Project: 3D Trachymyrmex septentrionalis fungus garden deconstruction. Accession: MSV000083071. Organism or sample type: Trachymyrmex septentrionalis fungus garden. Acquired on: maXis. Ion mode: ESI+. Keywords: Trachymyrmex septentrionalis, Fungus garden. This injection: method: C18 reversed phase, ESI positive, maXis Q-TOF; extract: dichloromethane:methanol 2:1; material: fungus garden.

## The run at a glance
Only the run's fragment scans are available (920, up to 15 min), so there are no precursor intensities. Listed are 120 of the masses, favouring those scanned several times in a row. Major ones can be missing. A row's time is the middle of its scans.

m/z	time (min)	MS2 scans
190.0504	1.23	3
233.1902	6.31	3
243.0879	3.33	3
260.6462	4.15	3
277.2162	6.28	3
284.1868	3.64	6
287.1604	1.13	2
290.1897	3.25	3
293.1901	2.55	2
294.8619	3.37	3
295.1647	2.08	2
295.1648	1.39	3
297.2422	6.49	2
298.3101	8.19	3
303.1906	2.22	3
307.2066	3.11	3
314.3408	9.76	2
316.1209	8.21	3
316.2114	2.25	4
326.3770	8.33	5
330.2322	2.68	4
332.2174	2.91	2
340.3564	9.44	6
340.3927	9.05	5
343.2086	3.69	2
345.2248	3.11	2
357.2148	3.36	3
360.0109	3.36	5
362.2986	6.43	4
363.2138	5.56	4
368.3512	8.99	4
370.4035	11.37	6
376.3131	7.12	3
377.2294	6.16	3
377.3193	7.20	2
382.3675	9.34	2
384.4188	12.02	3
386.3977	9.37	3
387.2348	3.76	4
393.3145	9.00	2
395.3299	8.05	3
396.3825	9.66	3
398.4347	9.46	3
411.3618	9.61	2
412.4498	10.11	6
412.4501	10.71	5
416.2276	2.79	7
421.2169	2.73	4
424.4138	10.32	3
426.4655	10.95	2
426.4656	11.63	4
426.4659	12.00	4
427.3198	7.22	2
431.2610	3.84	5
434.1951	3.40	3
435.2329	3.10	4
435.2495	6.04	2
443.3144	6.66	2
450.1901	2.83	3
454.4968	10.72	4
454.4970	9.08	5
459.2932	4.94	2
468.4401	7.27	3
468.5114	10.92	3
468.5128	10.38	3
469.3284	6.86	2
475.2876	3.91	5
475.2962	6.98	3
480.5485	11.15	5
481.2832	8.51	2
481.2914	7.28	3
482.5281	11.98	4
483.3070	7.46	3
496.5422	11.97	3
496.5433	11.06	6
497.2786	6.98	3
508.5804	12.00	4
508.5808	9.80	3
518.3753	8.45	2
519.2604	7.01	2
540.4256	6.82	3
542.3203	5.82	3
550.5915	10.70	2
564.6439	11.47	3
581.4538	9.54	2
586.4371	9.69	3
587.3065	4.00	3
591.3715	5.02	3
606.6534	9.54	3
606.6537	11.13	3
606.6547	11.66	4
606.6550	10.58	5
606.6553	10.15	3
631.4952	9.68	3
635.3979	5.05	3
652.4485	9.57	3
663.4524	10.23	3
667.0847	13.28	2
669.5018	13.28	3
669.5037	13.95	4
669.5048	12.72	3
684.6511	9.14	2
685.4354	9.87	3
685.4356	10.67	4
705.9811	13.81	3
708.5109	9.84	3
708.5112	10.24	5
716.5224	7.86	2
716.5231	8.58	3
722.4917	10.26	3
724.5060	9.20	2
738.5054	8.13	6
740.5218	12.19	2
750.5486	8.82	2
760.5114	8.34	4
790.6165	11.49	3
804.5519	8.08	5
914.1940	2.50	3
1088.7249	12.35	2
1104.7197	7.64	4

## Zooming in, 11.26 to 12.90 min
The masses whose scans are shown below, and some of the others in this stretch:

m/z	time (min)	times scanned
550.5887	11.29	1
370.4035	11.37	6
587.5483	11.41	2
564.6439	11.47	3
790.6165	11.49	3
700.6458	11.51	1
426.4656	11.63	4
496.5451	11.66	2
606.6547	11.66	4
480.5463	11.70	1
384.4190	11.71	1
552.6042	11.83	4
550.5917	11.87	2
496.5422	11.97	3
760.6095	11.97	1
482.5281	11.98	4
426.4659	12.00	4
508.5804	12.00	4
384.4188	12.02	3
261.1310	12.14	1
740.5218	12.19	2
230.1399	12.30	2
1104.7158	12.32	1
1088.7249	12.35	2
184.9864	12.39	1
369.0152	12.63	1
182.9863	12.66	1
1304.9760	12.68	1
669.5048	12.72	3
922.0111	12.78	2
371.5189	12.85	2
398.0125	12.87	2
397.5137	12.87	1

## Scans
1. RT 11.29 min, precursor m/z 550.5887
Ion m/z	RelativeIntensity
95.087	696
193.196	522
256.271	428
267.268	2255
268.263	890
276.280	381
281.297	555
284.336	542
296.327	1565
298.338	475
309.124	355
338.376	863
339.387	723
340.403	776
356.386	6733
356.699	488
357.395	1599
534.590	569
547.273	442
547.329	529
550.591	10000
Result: Ion formula probably C37H76NO+. This scan alone may not settle the call.

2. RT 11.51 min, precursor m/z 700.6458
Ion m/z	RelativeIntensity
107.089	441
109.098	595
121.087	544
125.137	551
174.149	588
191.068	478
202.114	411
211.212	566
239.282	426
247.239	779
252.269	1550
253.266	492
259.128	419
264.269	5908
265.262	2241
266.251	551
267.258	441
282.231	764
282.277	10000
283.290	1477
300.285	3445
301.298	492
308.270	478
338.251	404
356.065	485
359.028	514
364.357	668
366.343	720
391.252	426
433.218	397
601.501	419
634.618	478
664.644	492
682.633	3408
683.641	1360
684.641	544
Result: Ion formula C42H86NO6+; adduct and structure open. This scan alone may not settle the call.

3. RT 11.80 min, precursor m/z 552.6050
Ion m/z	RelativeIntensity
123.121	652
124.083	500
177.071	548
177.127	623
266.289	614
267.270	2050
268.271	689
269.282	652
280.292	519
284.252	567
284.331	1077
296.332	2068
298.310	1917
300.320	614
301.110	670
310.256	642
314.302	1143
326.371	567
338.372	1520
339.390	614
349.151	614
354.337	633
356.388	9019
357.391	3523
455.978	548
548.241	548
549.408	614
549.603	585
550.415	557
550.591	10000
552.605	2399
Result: Ion formula probably C37H78NO+.

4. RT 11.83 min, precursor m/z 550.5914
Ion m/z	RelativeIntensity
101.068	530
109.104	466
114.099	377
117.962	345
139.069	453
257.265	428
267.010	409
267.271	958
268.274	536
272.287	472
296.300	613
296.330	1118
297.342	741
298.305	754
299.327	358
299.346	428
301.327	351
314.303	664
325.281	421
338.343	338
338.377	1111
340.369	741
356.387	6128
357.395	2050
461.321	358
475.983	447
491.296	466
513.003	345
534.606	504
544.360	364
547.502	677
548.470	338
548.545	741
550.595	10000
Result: Ion formula probably C37H76NO+. This scan alone may not settle the call.

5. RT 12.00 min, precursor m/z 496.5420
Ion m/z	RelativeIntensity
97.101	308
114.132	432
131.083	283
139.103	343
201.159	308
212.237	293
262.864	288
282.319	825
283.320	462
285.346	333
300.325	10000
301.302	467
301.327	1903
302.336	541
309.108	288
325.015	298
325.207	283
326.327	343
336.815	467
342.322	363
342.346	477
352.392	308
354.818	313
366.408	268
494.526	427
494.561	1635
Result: Ion formula probably C33H70NO+. This scan alone may not settle the call.

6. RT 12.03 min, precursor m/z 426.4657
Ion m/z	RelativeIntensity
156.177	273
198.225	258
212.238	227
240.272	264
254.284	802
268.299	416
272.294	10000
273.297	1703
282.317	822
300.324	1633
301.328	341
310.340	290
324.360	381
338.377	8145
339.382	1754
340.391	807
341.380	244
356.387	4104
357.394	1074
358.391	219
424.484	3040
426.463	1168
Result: Ion formula probably C28H60NO+. This scan alone may not settle the call.

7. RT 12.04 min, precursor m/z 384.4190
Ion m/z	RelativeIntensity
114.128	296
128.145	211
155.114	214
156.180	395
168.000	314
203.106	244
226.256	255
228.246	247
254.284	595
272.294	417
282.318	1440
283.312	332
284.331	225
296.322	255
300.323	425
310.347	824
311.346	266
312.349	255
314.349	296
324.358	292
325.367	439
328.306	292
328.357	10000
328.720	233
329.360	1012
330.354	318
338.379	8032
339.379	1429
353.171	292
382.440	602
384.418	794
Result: Ion formula C25H54NO+; adduct and structure open. This scan alone may not settle the call. Estimated probability 0.91.

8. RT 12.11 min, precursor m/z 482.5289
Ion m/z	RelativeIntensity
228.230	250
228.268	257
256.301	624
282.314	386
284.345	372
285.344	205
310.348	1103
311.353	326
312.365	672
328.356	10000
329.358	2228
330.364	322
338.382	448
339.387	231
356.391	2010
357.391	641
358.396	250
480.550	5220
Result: Ion formula C32H68NO+; adduct and structure open. This scan alone may not settle the call.

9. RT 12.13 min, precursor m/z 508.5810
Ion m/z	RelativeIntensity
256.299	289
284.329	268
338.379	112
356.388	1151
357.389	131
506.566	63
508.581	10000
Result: Ion formula probably C35H74N+. This scan alone may not settle the call.

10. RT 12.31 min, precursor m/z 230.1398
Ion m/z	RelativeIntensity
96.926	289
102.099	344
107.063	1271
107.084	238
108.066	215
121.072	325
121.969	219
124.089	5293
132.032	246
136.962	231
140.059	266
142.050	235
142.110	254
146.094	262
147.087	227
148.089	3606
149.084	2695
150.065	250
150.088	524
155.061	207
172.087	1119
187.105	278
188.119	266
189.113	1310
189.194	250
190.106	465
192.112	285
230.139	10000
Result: Ion formula probably C12H16N5+. This ion alone may not settle the call. Estimated probability 0.71.

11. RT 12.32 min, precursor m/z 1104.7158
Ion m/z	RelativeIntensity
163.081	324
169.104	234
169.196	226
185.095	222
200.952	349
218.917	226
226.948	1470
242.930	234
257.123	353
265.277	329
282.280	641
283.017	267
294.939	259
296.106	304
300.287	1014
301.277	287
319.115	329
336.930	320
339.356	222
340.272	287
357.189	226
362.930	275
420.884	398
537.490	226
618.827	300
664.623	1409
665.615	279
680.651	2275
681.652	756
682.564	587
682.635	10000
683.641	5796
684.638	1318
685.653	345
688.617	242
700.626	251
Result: Ion formula probably C54H107NO19P+. This scan alone may not settle the call. Estimated probability 0.73.
Candidates for C54H106NO19P [M+H]+, with the chance of each: MIPC-D (C24), CCCCCCCCCCCCCCCCCCCCCC(O)C(O)C(=O)NC(COP(=O)(O)OC1C(O)C(O)C(O)C(O)C1OC1OC(CO)C(O)C(O)C1O)C(O)C(O)CCCCCCCCCCCCCC, p=0.24 | not listed, p=0.76

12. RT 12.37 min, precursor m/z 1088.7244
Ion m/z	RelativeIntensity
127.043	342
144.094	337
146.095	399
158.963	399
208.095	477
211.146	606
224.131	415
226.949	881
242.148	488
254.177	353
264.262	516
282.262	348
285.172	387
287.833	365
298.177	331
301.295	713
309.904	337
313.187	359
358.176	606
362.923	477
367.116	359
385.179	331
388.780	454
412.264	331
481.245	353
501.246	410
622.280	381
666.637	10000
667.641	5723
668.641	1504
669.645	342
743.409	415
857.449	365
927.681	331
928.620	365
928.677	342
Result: Ion formula probably C54H107NO18P+. Estimated probability 0.65.
Candidates for C54H106NO18P [M+H]+, with the chance of each: MIPC t18:0/24:0, CCCCCCCCCCCCCCCCCCCCCCC(O)C(=O)NC(COP(=O)(O)OC1C(O)C(O)C(O)C(O)C1OC1OC(CO)C(O)C(O)C1O)C(O)C(O)CCCCCCCCCCCCCC, p=0.29 | MIPC t20:0/22:0, CCCCCCCCCCCCCCCCCCCCC(O)C(=O)NC(COP(=O)(O)OC1C(O)C(O)C(O)C(O)C1OC1OC(CO)C(O)C(O)C1O)C(O)C(O)CCCCCCCCCCCCCCCC, p=0.14 | not listed, p=0.57

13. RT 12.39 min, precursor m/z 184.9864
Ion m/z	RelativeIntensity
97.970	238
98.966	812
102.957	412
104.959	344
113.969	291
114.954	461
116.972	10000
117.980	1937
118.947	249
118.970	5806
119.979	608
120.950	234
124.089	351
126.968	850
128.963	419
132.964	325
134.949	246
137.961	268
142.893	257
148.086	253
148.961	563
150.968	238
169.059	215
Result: Reads as inorganic or metal-containing ion. Estimated probability 0.80.

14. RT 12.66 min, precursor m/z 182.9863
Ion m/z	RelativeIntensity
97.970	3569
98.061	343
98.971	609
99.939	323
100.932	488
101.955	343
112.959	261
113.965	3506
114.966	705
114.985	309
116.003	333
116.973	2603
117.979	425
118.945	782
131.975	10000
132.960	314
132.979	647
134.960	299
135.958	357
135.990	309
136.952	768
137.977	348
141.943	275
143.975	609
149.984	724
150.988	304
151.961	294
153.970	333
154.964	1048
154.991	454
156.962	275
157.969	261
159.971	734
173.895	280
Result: Reads as inorganic or metal-containing ion. Estimated probability 0.80.

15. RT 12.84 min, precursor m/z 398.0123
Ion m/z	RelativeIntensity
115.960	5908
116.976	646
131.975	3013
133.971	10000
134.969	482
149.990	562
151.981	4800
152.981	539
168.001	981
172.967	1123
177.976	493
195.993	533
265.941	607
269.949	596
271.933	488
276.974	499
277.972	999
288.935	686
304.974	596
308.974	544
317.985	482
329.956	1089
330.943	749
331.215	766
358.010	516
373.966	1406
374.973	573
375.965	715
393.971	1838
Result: Reads as inorganic or metal-containing ion. Estimated probability 0.80.

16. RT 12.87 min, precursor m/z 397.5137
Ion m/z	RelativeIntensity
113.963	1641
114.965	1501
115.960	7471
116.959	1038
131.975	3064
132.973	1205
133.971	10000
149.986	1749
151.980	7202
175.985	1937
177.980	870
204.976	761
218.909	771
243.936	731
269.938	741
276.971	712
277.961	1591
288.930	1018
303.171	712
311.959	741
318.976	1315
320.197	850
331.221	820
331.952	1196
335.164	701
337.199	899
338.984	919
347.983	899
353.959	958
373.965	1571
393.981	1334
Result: Reads as inorganic or metal-containing ion. Estimated probability 0.80.

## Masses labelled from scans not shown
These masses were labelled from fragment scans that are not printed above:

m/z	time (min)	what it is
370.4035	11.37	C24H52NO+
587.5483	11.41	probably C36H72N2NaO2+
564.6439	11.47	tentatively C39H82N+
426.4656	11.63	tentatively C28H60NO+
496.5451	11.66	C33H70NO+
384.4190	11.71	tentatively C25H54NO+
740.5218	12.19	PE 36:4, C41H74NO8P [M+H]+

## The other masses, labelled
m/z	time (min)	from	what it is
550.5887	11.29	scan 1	tentatively C37H76NO+
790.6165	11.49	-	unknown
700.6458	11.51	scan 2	probably C42H86NO6+
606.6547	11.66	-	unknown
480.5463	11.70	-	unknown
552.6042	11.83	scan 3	tentatively C37H78NO+
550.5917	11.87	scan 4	tentatively C37H76NO+
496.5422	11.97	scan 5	tentatively C33H70NO+
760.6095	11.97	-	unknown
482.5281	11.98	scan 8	probably C32H68NO+
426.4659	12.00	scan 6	tentatively C28H60NO+
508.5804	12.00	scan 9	tentatively C35H74N+
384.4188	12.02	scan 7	probably C25H54NO+
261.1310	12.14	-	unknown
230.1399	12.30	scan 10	tentatively C12H16N5+
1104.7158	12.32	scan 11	tentatively C54H107NO19P+
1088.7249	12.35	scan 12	tentatively C54H107NO18P+
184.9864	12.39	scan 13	probably an inorganic or metal-containing ion
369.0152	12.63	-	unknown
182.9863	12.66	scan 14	probably an inorganic or metal-containing ion
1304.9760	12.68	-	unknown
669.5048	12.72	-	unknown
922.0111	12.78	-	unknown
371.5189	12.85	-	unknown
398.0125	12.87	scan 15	probably an inorganic or metal-containing ion
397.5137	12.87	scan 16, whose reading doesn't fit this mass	unknown